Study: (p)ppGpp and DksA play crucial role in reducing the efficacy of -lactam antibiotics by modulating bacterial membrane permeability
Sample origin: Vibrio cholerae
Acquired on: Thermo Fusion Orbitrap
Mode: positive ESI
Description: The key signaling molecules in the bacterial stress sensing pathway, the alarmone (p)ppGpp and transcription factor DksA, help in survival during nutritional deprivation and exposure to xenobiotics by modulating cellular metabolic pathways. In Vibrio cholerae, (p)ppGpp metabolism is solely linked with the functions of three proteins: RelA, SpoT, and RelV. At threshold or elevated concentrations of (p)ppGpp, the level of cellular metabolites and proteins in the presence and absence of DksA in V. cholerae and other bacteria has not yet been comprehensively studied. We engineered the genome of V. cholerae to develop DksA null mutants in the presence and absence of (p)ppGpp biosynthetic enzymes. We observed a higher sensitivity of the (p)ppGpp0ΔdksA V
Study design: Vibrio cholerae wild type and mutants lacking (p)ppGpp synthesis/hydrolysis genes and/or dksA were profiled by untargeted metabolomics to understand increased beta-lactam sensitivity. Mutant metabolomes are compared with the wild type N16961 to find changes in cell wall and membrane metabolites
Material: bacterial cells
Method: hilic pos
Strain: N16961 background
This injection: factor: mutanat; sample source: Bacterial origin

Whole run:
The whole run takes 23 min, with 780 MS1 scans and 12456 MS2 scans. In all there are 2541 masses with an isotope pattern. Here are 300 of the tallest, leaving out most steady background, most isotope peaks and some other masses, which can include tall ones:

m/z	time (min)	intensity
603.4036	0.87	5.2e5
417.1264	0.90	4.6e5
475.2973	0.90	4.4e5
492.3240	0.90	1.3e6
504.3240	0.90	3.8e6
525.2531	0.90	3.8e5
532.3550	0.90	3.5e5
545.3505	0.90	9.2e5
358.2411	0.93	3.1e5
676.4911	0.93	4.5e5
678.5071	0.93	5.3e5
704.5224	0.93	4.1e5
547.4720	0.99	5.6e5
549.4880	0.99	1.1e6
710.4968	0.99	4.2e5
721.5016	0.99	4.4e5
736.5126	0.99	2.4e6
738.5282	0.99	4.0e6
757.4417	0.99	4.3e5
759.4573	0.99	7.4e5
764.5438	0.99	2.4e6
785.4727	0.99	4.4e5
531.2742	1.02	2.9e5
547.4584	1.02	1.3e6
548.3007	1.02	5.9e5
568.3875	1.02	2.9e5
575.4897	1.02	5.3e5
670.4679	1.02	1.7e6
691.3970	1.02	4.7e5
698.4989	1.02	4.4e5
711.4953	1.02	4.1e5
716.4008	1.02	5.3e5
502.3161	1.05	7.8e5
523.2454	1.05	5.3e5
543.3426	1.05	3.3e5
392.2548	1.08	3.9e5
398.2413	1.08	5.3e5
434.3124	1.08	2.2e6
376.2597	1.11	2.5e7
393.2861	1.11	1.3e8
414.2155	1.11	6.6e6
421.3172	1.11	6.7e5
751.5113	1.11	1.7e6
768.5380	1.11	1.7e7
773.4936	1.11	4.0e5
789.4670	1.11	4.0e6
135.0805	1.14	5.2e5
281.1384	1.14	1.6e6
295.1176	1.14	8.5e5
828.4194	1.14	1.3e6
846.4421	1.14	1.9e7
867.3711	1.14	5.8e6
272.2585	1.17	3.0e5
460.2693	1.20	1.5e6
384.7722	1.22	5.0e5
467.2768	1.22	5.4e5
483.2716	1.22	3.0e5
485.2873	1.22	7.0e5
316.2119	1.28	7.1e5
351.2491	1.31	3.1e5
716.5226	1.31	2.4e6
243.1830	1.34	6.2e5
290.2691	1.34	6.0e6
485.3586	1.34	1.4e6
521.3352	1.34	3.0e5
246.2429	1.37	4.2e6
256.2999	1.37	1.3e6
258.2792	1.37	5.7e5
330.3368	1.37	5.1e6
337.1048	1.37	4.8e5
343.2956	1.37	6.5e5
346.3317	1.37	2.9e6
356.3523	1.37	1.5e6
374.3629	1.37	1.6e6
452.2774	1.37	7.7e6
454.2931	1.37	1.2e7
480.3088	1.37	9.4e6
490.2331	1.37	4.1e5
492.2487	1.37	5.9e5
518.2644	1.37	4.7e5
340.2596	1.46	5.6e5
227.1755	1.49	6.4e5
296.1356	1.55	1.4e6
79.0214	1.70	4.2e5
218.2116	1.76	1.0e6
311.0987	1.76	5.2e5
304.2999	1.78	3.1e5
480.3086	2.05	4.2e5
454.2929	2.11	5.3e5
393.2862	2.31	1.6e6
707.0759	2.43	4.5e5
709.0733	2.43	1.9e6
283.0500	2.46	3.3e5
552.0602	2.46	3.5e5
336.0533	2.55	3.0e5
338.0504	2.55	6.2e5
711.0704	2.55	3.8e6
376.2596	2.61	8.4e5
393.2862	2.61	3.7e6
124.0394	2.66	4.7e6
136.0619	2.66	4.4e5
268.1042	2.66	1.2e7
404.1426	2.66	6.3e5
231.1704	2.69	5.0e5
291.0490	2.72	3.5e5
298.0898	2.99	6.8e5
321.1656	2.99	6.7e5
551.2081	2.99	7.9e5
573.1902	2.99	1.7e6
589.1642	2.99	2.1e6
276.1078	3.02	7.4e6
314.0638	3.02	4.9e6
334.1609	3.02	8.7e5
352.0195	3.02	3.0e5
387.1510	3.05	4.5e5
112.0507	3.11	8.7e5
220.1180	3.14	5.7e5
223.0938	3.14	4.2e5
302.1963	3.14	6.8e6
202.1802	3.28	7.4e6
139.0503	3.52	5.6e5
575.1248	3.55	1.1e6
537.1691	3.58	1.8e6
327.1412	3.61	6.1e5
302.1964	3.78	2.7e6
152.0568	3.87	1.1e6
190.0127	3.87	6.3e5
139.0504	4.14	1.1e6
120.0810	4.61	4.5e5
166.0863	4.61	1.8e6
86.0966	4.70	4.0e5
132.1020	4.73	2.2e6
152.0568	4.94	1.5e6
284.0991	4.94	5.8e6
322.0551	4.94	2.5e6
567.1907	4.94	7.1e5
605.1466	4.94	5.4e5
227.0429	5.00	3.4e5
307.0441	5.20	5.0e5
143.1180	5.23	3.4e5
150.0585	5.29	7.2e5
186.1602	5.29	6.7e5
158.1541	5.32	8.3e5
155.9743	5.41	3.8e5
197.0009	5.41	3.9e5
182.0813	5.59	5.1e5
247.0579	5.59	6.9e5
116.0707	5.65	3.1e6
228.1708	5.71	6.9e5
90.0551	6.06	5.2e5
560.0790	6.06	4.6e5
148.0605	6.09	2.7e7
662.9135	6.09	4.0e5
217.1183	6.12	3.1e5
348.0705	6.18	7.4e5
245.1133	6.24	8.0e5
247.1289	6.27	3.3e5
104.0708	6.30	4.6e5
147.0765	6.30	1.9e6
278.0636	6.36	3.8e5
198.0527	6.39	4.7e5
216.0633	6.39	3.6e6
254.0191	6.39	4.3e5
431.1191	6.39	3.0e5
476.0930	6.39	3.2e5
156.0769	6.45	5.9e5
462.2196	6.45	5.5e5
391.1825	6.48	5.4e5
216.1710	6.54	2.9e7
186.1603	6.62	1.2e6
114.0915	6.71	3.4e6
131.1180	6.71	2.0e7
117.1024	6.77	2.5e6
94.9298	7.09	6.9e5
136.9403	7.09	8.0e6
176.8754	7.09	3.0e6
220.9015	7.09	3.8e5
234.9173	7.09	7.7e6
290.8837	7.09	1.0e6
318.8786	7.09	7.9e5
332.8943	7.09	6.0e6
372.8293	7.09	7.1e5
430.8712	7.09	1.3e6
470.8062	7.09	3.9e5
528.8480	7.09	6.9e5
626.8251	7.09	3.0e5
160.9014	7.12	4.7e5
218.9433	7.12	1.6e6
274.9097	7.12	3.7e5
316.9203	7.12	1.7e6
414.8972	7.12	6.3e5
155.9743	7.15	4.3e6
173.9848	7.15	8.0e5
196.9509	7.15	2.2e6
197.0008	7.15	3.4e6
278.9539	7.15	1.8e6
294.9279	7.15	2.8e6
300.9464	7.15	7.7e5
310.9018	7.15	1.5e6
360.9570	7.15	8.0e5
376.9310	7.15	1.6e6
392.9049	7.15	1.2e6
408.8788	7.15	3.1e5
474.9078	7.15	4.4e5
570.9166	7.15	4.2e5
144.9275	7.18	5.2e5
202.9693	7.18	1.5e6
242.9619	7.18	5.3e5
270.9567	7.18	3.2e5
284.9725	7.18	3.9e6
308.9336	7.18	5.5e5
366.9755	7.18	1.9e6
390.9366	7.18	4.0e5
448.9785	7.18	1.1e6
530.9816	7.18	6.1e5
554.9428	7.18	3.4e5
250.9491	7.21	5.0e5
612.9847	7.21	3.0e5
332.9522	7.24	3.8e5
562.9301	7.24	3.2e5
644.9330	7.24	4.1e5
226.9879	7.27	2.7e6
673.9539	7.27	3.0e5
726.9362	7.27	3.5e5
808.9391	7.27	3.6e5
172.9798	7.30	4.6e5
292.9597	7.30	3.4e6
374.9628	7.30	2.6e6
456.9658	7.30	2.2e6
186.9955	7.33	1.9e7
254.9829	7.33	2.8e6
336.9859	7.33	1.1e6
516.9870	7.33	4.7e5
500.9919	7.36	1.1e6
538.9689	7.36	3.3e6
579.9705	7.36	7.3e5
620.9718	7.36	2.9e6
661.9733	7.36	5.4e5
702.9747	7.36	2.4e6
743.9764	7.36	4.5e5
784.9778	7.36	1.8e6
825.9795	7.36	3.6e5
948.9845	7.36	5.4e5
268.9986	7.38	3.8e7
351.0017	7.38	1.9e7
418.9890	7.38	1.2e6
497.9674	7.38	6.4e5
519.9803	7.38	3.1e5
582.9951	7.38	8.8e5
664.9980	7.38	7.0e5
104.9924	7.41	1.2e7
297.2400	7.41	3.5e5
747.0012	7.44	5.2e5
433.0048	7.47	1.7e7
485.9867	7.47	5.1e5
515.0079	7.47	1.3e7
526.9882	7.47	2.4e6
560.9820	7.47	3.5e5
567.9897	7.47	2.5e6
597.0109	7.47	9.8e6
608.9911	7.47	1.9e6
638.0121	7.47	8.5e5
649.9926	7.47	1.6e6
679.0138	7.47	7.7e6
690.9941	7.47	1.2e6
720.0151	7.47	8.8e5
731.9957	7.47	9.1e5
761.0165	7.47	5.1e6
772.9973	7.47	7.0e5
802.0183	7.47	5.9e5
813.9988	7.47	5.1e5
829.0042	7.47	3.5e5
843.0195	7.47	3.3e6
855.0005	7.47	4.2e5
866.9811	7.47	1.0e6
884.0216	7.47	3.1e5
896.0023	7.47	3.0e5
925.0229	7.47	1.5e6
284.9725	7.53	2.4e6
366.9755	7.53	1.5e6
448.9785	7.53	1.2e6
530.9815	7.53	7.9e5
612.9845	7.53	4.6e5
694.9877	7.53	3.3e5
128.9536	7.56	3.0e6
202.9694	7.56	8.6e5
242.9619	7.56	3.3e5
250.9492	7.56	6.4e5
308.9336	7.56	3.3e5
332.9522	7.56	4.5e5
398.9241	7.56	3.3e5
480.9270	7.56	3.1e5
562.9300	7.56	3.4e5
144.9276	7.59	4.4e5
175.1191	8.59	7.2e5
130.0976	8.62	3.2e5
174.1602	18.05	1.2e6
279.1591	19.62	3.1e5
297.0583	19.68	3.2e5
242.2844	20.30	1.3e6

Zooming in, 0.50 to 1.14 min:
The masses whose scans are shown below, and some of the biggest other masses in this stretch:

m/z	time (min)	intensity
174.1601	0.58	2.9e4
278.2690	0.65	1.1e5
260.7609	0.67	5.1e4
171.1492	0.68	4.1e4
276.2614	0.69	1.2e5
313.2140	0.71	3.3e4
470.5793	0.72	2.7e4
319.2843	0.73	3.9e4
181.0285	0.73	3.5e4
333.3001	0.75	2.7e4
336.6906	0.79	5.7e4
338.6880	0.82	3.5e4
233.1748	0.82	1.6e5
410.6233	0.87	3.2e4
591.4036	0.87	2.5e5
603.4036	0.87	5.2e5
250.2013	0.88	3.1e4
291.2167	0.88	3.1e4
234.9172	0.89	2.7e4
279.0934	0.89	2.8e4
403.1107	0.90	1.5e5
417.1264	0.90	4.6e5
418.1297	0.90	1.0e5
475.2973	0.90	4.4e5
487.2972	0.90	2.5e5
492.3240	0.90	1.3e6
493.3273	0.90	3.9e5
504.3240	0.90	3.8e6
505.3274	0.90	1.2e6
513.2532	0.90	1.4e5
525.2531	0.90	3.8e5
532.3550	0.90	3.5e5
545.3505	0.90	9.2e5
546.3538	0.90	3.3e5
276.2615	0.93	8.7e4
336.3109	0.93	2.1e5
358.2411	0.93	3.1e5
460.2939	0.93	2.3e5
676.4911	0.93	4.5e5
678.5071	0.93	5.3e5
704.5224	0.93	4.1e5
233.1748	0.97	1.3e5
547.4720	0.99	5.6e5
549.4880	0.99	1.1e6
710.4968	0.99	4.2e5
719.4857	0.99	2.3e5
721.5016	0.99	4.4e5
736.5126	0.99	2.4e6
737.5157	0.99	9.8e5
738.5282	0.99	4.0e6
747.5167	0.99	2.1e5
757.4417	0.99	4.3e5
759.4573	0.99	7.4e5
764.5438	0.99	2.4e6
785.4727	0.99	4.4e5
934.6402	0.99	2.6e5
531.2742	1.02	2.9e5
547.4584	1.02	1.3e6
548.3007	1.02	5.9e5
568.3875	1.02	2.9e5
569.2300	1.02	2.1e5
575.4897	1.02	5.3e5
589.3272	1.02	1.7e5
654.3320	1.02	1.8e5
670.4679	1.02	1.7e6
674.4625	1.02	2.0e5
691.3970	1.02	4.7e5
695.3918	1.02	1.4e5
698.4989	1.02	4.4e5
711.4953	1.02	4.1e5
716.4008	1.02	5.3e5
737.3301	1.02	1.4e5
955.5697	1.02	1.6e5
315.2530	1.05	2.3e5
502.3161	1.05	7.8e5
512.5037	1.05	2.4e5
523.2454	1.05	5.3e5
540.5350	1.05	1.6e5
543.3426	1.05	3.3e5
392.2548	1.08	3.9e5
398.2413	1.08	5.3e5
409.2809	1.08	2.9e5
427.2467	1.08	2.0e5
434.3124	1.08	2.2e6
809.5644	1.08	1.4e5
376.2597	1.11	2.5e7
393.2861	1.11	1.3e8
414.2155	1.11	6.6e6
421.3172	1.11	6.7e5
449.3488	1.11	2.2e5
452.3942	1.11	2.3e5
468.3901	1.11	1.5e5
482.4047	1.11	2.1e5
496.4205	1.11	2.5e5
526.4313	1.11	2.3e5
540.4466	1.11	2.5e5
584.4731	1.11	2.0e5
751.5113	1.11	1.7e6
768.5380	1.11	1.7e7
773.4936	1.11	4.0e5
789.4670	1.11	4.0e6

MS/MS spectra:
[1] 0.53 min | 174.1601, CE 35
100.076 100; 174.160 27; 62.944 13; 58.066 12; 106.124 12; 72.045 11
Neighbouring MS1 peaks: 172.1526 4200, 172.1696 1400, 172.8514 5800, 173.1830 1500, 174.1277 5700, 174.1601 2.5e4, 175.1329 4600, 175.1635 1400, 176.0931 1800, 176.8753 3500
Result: Likely formula C8H19N3O ([M+H]+, ion C8H20N3O+).
Candidates for C8H19N3O [M+H]+, with the chance of each: N-[3-(3-aminopropylamino)propyl]acetamide, CC(=O)NCCCNCCCN 45%; N-[3-[2-(methylamino)ethylamino]propyl]acetamide, CNCCNCCCNC(C)=O 4%; 4-(3-aminopropylamino)-N-methylbutanamide, CNC(=O)CCCNCCCN 4%; CC(=O)NCCCCNCCN (in silico) 3%; none of these 44%
Annotated peaks: 174.160: C8H20N3O+ precursor; 100.076: C5H10NO+ (loss of C3H10N2); 72.045: C3H6NO+ (loss of C5H14N2); 58.066: C3H8N+ (loss of C5H12N2O)

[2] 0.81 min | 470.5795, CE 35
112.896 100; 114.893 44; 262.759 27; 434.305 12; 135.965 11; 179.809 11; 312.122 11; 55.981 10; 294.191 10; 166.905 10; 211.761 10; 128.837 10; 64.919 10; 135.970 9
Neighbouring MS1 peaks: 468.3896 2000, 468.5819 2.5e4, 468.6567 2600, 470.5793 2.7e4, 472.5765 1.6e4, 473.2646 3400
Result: Reads as inorganic or metal-containing ion.

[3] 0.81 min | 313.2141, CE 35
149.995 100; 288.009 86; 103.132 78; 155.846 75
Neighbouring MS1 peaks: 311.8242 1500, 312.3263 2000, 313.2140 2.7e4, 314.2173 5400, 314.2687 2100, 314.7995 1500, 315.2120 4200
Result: Ion formula C16H34KO3+; adduct and structure open. This ion alone may not settle the call. Some main peaks are unassigned, so the spectrum may be mixed.

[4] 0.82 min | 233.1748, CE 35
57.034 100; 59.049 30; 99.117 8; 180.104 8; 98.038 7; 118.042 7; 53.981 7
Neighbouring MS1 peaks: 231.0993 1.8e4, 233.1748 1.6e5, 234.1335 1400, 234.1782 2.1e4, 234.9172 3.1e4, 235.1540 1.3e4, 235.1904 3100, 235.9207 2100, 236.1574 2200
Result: Tentative composition C12H25O4+.
Annotated peaks: 99.117: C7H15+ (loss of C5H10O4); 59.049: C3H7O+ (loss of C9H18O3); 57.034: C3H5O+ (loss of C9H20O3)

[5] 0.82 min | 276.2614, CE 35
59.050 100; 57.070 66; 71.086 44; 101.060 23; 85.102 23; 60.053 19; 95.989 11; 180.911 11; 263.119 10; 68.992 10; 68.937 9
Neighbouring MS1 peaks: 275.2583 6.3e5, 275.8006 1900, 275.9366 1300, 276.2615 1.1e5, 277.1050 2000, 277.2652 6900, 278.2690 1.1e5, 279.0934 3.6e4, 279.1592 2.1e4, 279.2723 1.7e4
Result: Likely formula C16H34O3 ([M+H]+, ion C16H35O3+). What was isolated is the M+1 isotope of that ion.

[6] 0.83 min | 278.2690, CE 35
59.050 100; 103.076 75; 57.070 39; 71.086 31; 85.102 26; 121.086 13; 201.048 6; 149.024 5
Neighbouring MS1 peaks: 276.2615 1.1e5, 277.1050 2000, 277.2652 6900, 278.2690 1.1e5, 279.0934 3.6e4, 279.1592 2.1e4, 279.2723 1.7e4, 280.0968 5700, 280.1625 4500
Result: [M+NH4]+ of C15H32O3; a weak lead is 1-[2-(2-methoxyethoxy)ethoxy]decane, CCCCCCCCCCOCCOCCOC or something close to it.
Annotated peaks: 121.086: C5H13O3+ (loss of C10H23N); 103.076: C5H11O2+; 85.102: C6H13+; 71.086: C5H11+; 59.050: C3H7O+; 57.070: C4H9+

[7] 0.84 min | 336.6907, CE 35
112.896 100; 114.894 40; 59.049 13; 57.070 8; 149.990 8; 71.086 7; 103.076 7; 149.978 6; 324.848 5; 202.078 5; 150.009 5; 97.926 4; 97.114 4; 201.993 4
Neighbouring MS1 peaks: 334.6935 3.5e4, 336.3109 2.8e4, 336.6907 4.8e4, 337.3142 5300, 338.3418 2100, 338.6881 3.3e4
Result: Reads as inorganic or metal-containing ion.

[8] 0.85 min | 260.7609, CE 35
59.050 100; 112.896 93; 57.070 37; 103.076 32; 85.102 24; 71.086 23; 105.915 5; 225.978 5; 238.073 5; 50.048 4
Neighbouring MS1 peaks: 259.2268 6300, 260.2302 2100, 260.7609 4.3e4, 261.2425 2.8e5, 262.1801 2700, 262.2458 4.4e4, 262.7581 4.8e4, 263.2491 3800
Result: No annotation. The spectrum may be mixed.

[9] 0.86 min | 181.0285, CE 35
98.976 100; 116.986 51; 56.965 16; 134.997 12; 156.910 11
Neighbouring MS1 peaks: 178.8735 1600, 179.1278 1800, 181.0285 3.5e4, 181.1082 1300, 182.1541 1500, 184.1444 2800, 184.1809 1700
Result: Reads as inorganic or metal-containing ion.

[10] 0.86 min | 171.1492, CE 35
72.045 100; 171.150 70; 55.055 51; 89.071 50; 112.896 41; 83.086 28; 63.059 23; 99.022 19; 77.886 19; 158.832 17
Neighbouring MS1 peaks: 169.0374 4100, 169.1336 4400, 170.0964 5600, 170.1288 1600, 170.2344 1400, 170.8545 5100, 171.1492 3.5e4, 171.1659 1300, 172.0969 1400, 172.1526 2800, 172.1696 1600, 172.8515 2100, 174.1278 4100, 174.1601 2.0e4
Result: [M+H]+ of C9H18N2O; best candidate, uncertain: 3-Cyclohexyl-1,1-dimethylurea, CN(C)C(=O)NC1CCCCC1.
Candidates for C9H18N2O [M+H]+, with the chance of each: 3-Cyclohexyl-1,1-dimethylurea, CN(C)C(=O)NC1CCCCC1 58%; N,N,4,4,6-pentamethyl-5,6-dihydro-1,3-oxazin-2-amine, CC1CC(C)(C)N=C(N(C)C)O1 5%; none of these 37%
Annotated peaks: 171.150: C9H19N2O+ precursor; 89.071: C3H9N2O+ (loss of C6H10); 83.086: C6H11+ (loss of C3H8N2O); 72.045: C3H6NO+ (loss of C6H13N); 55.055: C4H7+ (loss of C5H12N2O)

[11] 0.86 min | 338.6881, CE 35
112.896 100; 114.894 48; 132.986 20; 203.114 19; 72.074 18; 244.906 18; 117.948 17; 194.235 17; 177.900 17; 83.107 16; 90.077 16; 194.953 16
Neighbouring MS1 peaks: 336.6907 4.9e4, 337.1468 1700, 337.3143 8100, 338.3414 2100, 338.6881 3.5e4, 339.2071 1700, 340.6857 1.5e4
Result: Reads as inorganic or metal-containing ion.

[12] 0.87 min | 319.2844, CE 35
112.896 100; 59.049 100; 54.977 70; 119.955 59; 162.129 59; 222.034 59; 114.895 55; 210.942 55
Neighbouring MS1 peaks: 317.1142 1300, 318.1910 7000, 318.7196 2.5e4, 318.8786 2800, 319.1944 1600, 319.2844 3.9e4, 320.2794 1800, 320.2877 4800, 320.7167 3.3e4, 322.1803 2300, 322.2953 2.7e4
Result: Ion formula C18H39O4+; adduct and structure open. A better scan would help confirm this. Some main peaks are unassigned, so the spectrum may be mixed.

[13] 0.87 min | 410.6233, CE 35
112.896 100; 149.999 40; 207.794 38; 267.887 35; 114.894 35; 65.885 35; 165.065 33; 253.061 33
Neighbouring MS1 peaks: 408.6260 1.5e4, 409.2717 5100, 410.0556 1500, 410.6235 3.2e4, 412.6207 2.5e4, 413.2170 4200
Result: Reads as inorganic or metal-containing ion.

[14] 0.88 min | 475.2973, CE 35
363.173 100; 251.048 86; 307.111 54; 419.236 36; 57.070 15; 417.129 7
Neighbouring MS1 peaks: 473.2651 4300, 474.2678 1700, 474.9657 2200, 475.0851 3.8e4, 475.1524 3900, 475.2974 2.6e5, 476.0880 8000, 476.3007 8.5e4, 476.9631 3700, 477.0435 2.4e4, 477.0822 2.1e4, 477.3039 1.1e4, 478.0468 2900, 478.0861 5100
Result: [M+H]+ of C28H43O4P; best candidate, uncertain: bis(2,4-ditert-butylphenyl) hydrogen phosphate, CC(C)(C)c1ccc(OP(=O)(O)Oc2ccc(C(C)(C)C)cc2C(C)(C)C)c(C(C)(C)C)c1.
Candidates for C28H43O4P [M+H]+, with the chance of each: bis(2,4-ditert-butylphenyl) hydrogen phosphate, CC(C)(C)c1ccc(OP(=O)(O)Oc2ccc(C(C)(C)C)cc2C(C)(C)C)c(C(C)(C)C)c1 59%; none of these 41%
Annotated peaks: 419.236: C24H36O4P+ (loss of C4H8); 363.173: C20H28O4P+ (loss of C8H16); 307.111: C16H20O4P+ (loss of C12H24); 251.048: C12H12O4P+; 57.070: C4H9+

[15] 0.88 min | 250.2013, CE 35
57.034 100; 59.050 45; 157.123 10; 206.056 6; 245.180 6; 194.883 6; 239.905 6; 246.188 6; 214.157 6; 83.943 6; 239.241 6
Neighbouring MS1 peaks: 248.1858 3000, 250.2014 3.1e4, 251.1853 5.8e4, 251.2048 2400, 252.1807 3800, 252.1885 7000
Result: Likely formula C12H24O4 ([M+NH4]+, ion C12H28NO4+).
Candidates for C12H24O4 [M+NH4]+, with the chance of each: C=CCOCC(C)OCC(C)OCC(C)O 25%; 2-[2-(2-prop-2-enoxypropoxy)propoxy]propan-1-ol, C=CCOC(C)COC(C)COC(C)CO 10%; none of these 65%
Annotated peaks: 157.123: C9H17O2+; 59.050: C3H7O+ (loss of C9H21NO3); 57.034: C3H5O+

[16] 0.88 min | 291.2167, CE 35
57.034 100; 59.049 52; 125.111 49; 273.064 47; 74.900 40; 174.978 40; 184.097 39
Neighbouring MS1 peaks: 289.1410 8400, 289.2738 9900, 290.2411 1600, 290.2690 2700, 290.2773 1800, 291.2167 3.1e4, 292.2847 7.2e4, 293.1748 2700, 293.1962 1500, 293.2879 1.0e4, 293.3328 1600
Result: Likely formula C15H30O5 ([M+H]+, ion C15H31O5+). Some main peaks are unassigned, so the spectrum may be mixed.

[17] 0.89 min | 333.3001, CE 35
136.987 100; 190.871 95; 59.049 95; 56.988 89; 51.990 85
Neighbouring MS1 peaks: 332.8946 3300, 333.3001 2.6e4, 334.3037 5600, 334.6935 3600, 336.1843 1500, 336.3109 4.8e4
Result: Tentative composition C19H41O4+. Some main peaks are unassigned, so the spectrum may be mixed.

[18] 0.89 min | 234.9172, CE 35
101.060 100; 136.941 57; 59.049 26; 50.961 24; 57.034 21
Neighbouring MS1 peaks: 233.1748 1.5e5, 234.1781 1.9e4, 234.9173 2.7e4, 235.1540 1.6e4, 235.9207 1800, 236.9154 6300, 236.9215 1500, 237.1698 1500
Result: Neutral losses: H3PO4 to 136.941. The spectrum may be mixed.

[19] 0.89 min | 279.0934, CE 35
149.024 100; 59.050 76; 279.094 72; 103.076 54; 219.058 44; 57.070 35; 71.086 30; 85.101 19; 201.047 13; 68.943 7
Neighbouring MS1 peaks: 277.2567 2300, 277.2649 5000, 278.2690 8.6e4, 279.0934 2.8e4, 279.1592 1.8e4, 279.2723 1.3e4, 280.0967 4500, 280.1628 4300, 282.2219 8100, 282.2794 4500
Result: Tentative composition C18H16OP+. The spectrum may be mixed.

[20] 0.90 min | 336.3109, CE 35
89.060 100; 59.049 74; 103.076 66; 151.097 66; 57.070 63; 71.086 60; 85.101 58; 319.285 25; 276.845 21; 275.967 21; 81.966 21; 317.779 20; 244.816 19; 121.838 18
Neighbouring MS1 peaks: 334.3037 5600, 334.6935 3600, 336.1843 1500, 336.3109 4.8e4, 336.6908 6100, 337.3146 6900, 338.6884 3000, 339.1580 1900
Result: Likely Triethylene Glycol Monododecyl Ether, CCCCCCCCCCCCOCCOCCOCCO or a close isomer (C18H38O4, [M+NH4]+). Likely class: Organooxygen compounds.
Annotated peaks: 319.285: C18H39O4+ (loss of NH3); 151.097: C6H15O4+ (loss of C12H27N); 103.076: C5H11O2+; 85.101: C6H13+; 71.086: C5H11+; 59.049: C3H7O+; 57.070: C4H9+

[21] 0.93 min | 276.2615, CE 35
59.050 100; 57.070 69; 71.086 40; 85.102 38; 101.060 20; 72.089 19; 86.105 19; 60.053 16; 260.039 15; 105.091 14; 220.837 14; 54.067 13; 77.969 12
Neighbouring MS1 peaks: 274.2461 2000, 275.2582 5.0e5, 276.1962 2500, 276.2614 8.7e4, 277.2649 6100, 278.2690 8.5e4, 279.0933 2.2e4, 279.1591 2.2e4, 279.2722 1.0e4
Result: Likely formula C16H34O3 ([M+H]+, ion C16H35O3+). What was isolated is the M+1 isotope of that ion.

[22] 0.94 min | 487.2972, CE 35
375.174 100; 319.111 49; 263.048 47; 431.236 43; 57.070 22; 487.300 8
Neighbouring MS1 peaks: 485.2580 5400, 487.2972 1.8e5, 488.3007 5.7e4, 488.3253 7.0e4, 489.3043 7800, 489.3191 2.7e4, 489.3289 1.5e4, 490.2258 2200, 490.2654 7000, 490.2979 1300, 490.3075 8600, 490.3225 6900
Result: [M+H]+ of C29H43O4P; best candidate, uncertain: CC(C)(C)c1cc2c(c(C(C)(C)C)c1)OP(=O)(O)Oc1c(cc(C(C)(C)C)cc1C(C)(C)C)C2. Likely class: Organic phosphoric acids and derivatives.
Candidates for C29H43O4P [M+H]+, with the chance of each: CC(C)(C)c1cc2c(c(C(C)(C)C)c1)OP(=O)(O)Oc1c(cc(C(C)(C)C)cc1C(C)(C)C)C2 54%; CC(C)(C)c1ccc2c(C(C)(C)C)c1Cc1c(C(C)(C)C)ccc(c1C(C)(C)C)OP(=O)(O)O2 4%; COP1(=O)Oc2c(cc(C(C)(C)C)cc2C(C)(C)C)-c2cc(C(C)(C)C)cc(C(C)(C)C)c2O1 4%; CC(C)(C)c1cc2c(c(C(C)(C)C)c1)Cc1c(cc(C(C)(C)C)cc1C(C)(C)C)OP(=O)(O)O2 4%; none of these 34%
Annotated peaks: 487.300: C29H44O4P+ precursor; 431.236: C25H36O4P+ (loss of C4H8); 375.174: C21H28O4P+ (loss of C8H16); 319.111: C17H20O4P+ (loss of C12H24); 263.048: C13H12O4P+; 57.070: C4H9+

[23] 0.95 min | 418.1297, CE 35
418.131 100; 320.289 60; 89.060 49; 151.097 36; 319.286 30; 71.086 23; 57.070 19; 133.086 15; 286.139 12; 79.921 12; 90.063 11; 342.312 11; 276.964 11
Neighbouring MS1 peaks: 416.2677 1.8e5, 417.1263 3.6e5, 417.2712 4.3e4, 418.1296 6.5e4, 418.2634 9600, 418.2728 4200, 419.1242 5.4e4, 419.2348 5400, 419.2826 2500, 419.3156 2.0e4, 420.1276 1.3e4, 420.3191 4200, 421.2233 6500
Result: Not annotated.

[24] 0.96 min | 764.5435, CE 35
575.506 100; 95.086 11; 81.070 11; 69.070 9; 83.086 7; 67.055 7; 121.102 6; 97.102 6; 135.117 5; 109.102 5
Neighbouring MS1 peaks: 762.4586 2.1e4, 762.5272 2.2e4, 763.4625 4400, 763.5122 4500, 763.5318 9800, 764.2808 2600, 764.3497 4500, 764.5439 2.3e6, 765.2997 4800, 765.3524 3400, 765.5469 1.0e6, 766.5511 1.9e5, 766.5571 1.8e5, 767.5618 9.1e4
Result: Fragments are those of a phosphatidylglycerol (or its isomer BMP). Mass fits PG 34:2, C40H75O10P, as [M+NH4]+.
Annotated peaks: 575.506: C37H67O4+; 135.117: C10H15+; 121.102: C9H13+; 109.102: C8H13+; 97.102: C7H13+; 95.086: C7H11+; 83.086: C6H11+; 81.070: C6H9+; 69.070: C5H9+; 67.055: C5H7+

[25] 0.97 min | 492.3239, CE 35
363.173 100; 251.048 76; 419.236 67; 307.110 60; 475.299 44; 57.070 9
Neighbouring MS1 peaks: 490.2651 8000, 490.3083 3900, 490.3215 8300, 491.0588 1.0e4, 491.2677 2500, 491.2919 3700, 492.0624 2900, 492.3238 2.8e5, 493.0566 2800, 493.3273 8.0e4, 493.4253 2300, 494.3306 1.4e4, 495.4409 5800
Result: Comes out with scan 14, and together they fit one molecule, C28H43O4P, as [M+H]+ there and [M+NH4]+ here. [M+NH4]+ of C28H43O4P; best candidate, uncertain: bis(2,4-ditert-butylphenyl) hydrogen phosphate, CC(C)(C)c1ccc(OP(=O)(O)Oc2ccc(C(C)(C)C)cc2C(C)(C)C)c(C(C)(C)C)c1.
Candidates for C28H43O4P [M+NH4]+, with the chance of each: bis(2,4-ditert-butylphenyl) hydrogen phosphate, CC(C)(C)c1ccc(OP(=O)(O)Oc2ccc(C(C)(C)C)cc2C(C)(C)C)c(C(C)(C)C)c1 63%; bis(2,6-ditert-butylphenyl) hydrogen phosphate, CC(C)(C)c1cccc(C(C)(C)C)c1OP(=O)(O)Oc1c(C(C)(C)C)cccc1C(C)(C)C 4%; bis(3,5-ditert-butylphenyl) hydrogen phosphate, CC(C)(C)c1cc(OP(=O)(O)Oc2cc(C(C)(C)C)cc(C(C)(C)C)c2)cc(C(C)(C)C)c1 3%; none of these 30%
Annotated peaks: 475.299: C28H44O4P+ (loss of NH3); 419.236: C24H36O4P+ (loss of C4H11N); 363.173: C20H28O4P+ (loss of C8H19N); 307.110: C16H20O4P+ (loss of C12H27N); 251.048: C12H12O4P+; 57.070: C4H9+

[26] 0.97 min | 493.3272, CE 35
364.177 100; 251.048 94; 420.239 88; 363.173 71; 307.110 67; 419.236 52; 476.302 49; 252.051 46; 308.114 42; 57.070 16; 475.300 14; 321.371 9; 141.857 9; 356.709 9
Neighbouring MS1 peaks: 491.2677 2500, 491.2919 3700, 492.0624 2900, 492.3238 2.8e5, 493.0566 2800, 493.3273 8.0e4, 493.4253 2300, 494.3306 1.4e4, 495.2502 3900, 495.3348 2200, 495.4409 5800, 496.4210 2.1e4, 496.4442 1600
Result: Ion formula C28H47NO4P+; adduct and structure open. What was isolated is the M+1 isotope of that ion.

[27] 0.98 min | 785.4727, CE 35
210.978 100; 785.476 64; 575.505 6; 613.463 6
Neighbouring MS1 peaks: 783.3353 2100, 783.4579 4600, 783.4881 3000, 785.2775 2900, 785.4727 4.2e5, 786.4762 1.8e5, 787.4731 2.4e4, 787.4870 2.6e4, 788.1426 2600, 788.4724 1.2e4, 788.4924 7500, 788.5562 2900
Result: Comes out with scan 24, and together they fit one molecule, C40H75O10P, as [M+NH4]+ there and [M+K]+ here. So this ion is probably C40H75KO10P+.
Annotated peaks: 785.476: C40H75KO10P+ precursor; 575.505: C37H67O4+; 210.978: C3H9KO6P+

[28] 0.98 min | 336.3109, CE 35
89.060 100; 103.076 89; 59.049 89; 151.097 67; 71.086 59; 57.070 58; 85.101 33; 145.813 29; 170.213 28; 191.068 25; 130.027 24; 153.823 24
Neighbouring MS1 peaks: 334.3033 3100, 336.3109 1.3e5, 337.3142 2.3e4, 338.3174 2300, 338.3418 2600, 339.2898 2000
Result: Likely Triethylene Glycol Monododecyl Ether, CCCCCCCCCCCCOCCOCCOCCO or a close isomer (C18H38O4, [M+NH4]+).
Annotated peaks: 151.097: C6H15O4+ (loss of C12H27N); 103.076: C5H11O2+; 85.101: C6H13+; 71.086: C5H11+; 59.049: C3H7O+; 57.070: C4H9+

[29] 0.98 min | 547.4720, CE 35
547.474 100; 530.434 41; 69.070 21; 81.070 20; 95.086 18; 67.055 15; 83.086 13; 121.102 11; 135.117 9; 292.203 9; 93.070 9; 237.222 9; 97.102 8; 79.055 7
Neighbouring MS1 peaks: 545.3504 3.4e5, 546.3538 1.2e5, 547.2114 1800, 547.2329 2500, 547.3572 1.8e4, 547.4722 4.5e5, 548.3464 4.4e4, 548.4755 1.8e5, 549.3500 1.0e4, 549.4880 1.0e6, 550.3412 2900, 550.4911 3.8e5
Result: Tentative composition C35H63O4+.
Annotated peaks: 547.474: C35H63O4+ precursor; 237.222: C16H29O+; 135.117: C10H15+; 121.102: C9H13+; 97.102: C7H13+; 95.086: C7H11+; 93.070: C7H9+; 83.086: C6H11+; 81.070: C6H9+; 79.055: C6H7+; 69.070: C5H9+; 67.055: C5H7+

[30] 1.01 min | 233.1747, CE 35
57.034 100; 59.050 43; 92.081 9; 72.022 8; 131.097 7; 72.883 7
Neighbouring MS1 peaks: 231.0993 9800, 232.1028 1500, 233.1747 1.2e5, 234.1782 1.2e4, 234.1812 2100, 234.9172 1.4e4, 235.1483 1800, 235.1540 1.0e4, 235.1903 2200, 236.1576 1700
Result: Tentative composition C12H25O4+.
Candidates, with the chance of each: 3-[3-(3-prop-2-enoxypropoxy)propoxy]propan-1-ol, C=CCOCCCOCCCOCCCO as [M+H]+ 11%; Tetrapropylene glycol, CC(O)COC(C)COC(C)COC(C)CO as [M+H-H2O]+ 5%; none of these 84%
Annotated peaks: 59.050: C3H7O+ (loss of C9H18O3); 57.034: C3H5O+ (loss of C9H20O3)

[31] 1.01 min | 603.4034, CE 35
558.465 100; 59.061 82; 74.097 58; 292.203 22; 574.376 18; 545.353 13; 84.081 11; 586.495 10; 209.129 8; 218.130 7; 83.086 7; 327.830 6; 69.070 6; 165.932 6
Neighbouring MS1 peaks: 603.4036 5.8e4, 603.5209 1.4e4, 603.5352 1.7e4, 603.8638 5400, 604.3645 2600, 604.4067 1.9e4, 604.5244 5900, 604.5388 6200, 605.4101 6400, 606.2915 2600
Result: Not annotated.

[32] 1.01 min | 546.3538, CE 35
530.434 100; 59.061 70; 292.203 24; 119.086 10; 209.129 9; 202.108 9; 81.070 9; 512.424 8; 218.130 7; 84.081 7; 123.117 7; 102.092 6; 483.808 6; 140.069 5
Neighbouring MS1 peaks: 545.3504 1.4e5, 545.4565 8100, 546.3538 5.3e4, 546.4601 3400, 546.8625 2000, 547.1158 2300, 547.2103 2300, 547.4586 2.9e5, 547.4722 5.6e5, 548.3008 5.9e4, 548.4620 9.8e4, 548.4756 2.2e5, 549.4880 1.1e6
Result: Tentative composition C30H48N3O6+. This spectrum alone may not be enough to confirm it.

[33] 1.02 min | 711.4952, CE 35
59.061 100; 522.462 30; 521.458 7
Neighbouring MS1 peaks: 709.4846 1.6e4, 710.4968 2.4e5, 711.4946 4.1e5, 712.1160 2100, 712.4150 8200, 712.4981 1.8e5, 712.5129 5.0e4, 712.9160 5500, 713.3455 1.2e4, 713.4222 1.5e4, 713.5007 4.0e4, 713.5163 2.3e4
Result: Tentative composition C42H67N2O7+. This ion alone may not settle the call.
Annotated peaks: 521.458: C33H61O4+ (loss of C9H6N2O3); 59.061: C2H7N2+

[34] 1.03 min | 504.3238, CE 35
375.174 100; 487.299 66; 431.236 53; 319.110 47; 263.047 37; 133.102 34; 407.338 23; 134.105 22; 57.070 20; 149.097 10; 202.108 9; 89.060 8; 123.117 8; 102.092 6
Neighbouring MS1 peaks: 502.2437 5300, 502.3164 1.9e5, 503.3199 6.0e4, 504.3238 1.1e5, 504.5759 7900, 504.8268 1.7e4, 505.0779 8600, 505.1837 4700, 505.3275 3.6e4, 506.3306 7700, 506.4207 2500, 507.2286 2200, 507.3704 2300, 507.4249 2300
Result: Appears at about the same time as scan 22, and together they fit one molecule, C29H43O4P, as [M+H]+ there and [M+NH4]+ here. Without that clue: Tentative composition C29H44NO6+. What was isolated is the M+2 isotope of that ion.

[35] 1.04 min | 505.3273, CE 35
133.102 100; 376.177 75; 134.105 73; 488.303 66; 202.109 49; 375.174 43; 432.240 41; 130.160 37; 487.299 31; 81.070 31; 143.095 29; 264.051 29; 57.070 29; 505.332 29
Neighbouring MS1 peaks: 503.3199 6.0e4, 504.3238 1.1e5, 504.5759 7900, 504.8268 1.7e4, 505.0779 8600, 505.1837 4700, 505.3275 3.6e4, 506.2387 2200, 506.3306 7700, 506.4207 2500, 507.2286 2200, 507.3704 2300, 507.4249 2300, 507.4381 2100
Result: Tentative composition C29H47NO4P+. What was isolated is the M+1 isotope of that ion.

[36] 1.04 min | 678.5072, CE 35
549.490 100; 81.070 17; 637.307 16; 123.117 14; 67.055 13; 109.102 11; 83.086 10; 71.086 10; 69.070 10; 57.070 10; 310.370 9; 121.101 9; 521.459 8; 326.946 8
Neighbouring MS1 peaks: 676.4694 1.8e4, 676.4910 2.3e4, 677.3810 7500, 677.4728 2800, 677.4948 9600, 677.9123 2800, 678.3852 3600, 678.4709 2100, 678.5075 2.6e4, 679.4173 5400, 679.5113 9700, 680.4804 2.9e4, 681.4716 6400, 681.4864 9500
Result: [M+NH4]+ of C36H69O8P; a weak lead is CCCCCCC=CCCCCCCCC(=O)OC(COC(=O)CCCCCCCCCCCCCCC)COP(=O)(O)OC or something close to it.
Annotated peaks: 549.490: C35H65O4+; 521.459: C33H61O4+; 123.117: C9H15+; 121.101: C9H13+; 109.102: C8H13+; 83.086: C6H11+; 81.070: C6H9+; 71.086: C5H11+; 69.070: C5H9+; 67.055: C5H7+; 57.070: C4H9+

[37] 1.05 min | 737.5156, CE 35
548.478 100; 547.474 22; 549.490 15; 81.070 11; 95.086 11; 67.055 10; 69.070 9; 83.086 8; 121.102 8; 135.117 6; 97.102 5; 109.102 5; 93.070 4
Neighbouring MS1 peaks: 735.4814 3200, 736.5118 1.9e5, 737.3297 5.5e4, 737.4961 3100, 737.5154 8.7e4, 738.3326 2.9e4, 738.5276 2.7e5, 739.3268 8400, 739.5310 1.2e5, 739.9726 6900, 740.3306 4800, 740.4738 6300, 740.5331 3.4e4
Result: Ion formula C38H75NO10P+; adduct and structure open. What was isolated is the M+1 isotope of that ion.

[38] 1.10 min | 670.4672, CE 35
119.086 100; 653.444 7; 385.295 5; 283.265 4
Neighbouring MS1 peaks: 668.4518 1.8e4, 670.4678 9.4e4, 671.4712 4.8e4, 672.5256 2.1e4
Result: Tentative composition C40H64NO7+.
Annotated peaks: 653.444: C40H61O7+ (loss of NH3); 283.265: C18H35O2+; 119.086: C9H11+

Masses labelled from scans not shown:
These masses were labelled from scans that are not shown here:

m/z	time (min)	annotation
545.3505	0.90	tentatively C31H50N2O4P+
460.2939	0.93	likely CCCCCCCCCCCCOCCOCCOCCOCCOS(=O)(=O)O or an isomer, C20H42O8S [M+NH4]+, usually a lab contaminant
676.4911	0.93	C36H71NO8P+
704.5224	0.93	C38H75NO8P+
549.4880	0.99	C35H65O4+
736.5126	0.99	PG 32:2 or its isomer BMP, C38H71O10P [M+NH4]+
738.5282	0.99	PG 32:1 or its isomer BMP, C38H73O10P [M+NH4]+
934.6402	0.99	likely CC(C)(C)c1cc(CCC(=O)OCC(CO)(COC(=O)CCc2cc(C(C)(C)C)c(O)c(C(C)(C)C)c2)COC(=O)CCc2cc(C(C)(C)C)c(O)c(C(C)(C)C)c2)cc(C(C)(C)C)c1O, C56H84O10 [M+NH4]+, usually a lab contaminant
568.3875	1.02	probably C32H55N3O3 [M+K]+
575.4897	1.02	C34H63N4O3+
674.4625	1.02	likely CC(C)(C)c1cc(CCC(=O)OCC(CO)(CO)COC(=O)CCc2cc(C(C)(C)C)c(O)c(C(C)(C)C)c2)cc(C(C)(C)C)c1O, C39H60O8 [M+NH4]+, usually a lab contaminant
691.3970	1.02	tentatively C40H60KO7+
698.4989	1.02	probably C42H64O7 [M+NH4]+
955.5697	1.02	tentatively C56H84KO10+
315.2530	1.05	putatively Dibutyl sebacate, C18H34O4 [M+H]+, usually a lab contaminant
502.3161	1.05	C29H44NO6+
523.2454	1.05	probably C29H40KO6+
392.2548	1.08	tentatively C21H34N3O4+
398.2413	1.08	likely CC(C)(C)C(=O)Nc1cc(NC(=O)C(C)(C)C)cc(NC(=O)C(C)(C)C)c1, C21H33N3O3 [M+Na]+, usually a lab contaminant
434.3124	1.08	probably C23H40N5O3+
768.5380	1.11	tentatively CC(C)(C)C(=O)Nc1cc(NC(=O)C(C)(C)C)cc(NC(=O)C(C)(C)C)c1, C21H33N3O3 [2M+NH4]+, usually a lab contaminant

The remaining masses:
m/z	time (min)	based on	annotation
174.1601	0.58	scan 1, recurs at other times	probably C8H19N3O [M+H]+ (perhaps background, or a peak's tail)
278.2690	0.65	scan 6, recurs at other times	tentatively 1-[2-(2-methoxyethoxy)ethoxy]decane or an isomer, C15H32O3 [M+NH4]+, usually a lab contaminant (perhaps background, or a peak's tail)
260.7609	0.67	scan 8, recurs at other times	unassigned (perhaps background, or a peak's tail)
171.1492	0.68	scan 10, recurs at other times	tentatively 3-Cyclohexyl-1,1-dimethylurea, C9H18N2O [M+H]+ (perhaps background, or a peak's tail)
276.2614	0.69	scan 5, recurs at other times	perhaps an isotope peak of C16H35O3+ (perhaps background, or a peak's tail)
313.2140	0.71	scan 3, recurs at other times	probably C16H34KO3+ (the spectrum may be mixed) (perhaps background, or a peak's tail)
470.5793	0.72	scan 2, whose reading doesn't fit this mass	unassigned
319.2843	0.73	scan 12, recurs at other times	probably C18H39O4+ (the spectrum may be mixed) (perhaps background, or a peak's tail)
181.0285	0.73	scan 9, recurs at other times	probably an inorganic or metal-containing ion (perhaps background, or a peak's tail)
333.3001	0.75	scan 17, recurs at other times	tentatively C19H41O4+ (the spectrum may be mixed) (perhaps background, or a peak's tail)
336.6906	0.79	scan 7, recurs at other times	probably an inorganic or metal-containing ion (perhaps background, or a peak's tail)
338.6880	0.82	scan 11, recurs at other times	probably an inorganic or metal-containing ion (perhaps background, or a peak's tail)
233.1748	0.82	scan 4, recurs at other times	tentatively C12H25O4+ (perhaps background, or a peak's tail)
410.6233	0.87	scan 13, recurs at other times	probably an inorganic or metal-containing ion (perhaps background, or a peak's tail)
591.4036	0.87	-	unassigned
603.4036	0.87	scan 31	unassigned
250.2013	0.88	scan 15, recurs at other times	probably C12H24O4 [M+NH4]+ (perhaps background, or a peak's tail)
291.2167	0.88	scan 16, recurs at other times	probably C15H30O5 [M+H]+ (the spectrum may be mixed) (perhaps background, or a peak's tail)
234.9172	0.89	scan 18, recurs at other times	unassigned (perhaps background, or a peak's tail)
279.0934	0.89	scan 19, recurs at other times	tentatively C18H16OP+ (the spectrum may be mixed) (perhaps background, or a peak's tail)
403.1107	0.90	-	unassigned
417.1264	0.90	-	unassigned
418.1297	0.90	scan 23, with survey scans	probably an isotope peak of 417.1264
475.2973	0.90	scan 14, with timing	probably [M+H]+ of the molecule that gives 492.3240 (C28H43O4P), usually a lab contaminant
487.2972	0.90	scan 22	tentatively CC(C)(C)c1cc2c(c(C(C)(C)C)c1)OP(=O)(O)Oc1c(cc(C(C)(C)C)cc1C(C)(C)C)C2, C29H43O4P [M+H]+, usually a lab contaminant
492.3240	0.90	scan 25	tentatively bis(2,4-ditert-butylphenyl) hydrogen phosphate, C28H43O4P [M+NH4]+, usually a lab contaminant
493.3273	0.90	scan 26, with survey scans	probably an isotope peak of 492.3240
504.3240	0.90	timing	probably [M+NH4]+ of the molecule that gives 487.2972 (C29H43O4P), usually a lab contaminant
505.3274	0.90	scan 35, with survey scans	probably an isotope peak of 504.3240
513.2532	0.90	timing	probably [M+K]+ of the molecule that gives 492.3240 (C28H43O4P), usually a lab contaminant
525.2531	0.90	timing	probably [M+K]+ of the molecule that gives 487.2972 (C29H43O4P), usually a lab contaminant
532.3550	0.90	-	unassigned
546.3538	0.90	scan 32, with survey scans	probably an isotope peak of 545.3505, and not the ion that its scan alone suggests
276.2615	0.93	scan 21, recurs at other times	perhaps an isotope peak of C16H35O3+ (perhaps background, or a peak's tail)
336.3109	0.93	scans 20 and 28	likely Triethylene Glycol Monododecyl Ether or an isomer, C18H38O4 [M+NH4]+, usually a lab contaminant
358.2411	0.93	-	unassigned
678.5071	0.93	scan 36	tentatively CCCCCCC=CCCCCCCCC(=O)OC(COC(=O)CCCCCCCCCCCCCCC)COP(=O)(O)OC or an isomer, C36H69O8P [M+NH4]+
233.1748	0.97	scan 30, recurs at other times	tentatively C12H25O4+ (perhaps background, or a peak's tail)
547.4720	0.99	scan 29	tentatively C35H63O4+
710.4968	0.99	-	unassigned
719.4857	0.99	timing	probably [M+H]+ of the molecule that gives 736.5126 (PG 32:2 or its isomer BMP)
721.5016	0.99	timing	probably [M+H]+ of the molecule that gives 738.5282 (PG 32:1 or its isomer BMP)
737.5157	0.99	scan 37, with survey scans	probably an isotope peak of 736.5126
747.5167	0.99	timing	probably [M+H]+ of the molecule that gives 764.5438 (PG 34:2 or its isomer BMP)
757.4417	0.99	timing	probably [M+K]+ of the molecule that gives 736.5126 (PG 32:2 or its isomer BMP)
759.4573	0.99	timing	probably [M+K]+ of the molecule that gives 738.5282 (PG 32:1 or its isomer BMP)
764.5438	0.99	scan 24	PG 34:2 or its isomer BMP, C40H75O10P [M+NH4]+
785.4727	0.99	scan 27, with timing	probably [M+K]+ of the molecule that gives 764.5438 (PG 34:2 or its isomer BMP)
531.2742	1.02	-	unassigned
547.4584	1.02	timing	probably [M+NH4]+ of the molecule that gives 568.3875 (C32H55N3O3)
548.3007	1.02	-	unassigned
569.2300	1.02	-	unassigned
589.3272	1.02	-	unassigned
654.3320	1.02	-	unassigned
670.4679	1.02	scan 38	tentatively C40H64NO7+
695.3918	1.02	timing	probably [M+K]+ of the molecule that gives 674.4625 (C39H60O8), usually a lab contaminant
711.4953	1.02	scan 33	tentatively C42H67N2O7+
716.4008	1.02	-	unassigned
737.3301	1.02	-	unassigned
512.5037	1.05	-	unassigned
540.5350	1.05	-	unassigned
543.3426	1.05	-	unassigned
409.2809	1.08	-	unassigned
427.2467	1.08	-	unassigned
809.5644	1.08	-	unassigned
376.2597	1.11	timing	probably [M+H]+ of the molecule that gives 398.2413 (C21H33N3O3), usually a lab contaminant
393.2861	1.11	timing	probably [M+NH4]+ of the molecule that gives 398.2413 (C21H33N3O3), usually a lab contaminant
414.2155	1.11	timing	probably [M+K]+ of the molecule that gives 398.2413 (C21H33N3O3), usually a lab contaminant
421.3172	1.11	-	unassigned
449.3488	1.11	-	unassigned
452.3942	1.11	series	likely an ethoxylated polymer, in a series 44.026 Da apart in neutral mass
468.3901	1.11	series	likely an ethoxylated polymer, in a series 44.026 Da apart in neutral mass
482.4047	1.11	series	likely an ethoxylated polymer, in a series 44.026 Da apart in neutral mass
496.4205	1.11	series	likely an ethoxylated polymer, in a series 44.026 Da apart in neutral mass
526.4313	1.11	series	likely an ethoxylated polymer, in a series 44.026 Da apart in neutral mass
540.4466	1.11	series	likely an ethoxylated polymer, in a series 44.026 Da apart in neutral mass
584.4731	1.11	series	likely an ethoxylated polymer, in a series 44.026 Da apart in neutral mass
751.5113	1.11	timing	probably [2M+H]+ of the molecule that gives 398.2413 (C21H33N3O3), usually a lab contaminant
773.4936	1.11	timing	probably [2M+Na]+ of the molecule that gives 398.2413 (C21H33N3O3), usually a lab contaminant
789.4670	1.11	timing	probably [2M+K]+ of the molecule that gives 398.2413 (C21H33N3O3), usually a lab contaminant

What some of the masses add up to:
- At 0.90 min, 3 masses probably come from one molecule, tentatively bis(2,4-ditert-butylphenyl) hydrogen phosphate (C28H43O4P), usually a lab contaminant: 492.3240 [M+NH4]+, 475.2973 [M+H]+ and 513.2532 [M+K]+.
- At 0.90 min, 3 masses probably come from one molecule, tentatively CC(C)(C)c1cc2c(c(C(C)(C)C)c1)OP(=O)(O)Oc1c(cc(C(C)(C)C)cc1C(C)(C)C)C2 (C29H43O4P), usually a lab contaminant: 487.2972 [M+H]+, 504.3240 [M+NH4]+ and 525.2531 [M+K]+.
- At 0.99 min, 3 masses probably come from one molecule, PG 34:2 or its isomer BMP (C40H75O10P): 764.5438 [M+NH4]+, 747.5167 [M+H]+ and 785.4727 [M+K]+.
- At 0.99 min, 3 masses probably come from one molecule, PG 32:1 or its isomer BMP (C38H73O10P): 738.5282 [M+NH4]+, 721.5016 [M+H]+ and 759.4573 [M+K]+.
- At 0.99 min, 3 masses probably come from one molecule, PG 32:2 or its isomer BMP (C38H71O10P): 736.5126 [M+NH4]+, 719.4857 [M+H]+ and 757.4417 [M+K]+.
- At 1.02 min, 2 masses probably come from one molecule, likely CC(C)(C)c1cc(CCC(=O)OCC(CO)(CO)COC(=O)CCc2cc(C(C)(C)C)c(O)c(C(C)(C)C)c2)cc(C(C)(C)C)c1O (C39H60O8), usually a lab contaminant: 674.4625 [M+NH4]+ and 695.3918 [M+K]+.
- At 1.02 min, 2 masses probably come from one molecule, C32H55N3O3: 568.3875 [M+K]+ and 547.4584 [M+NH4]+.
- At 1.08 min, 7 masses probably come from one molecule, likely CC(C)(C)C(=O)Nc1cc(NC(=O)C(C)(C)C)cc(NC(=O)C(C)(C)C)c1 (C21H33N3O3), usually a lab contaminant: 398.2413 [M+Na]+, 376.2597 [M+H]+, 393.2861 [M+NH4]+, 414.2155 [M+K]+, 751.5113 [2M+H]+, 773.4936 [2M+Na]+ and 789.4670 [2M+K]+.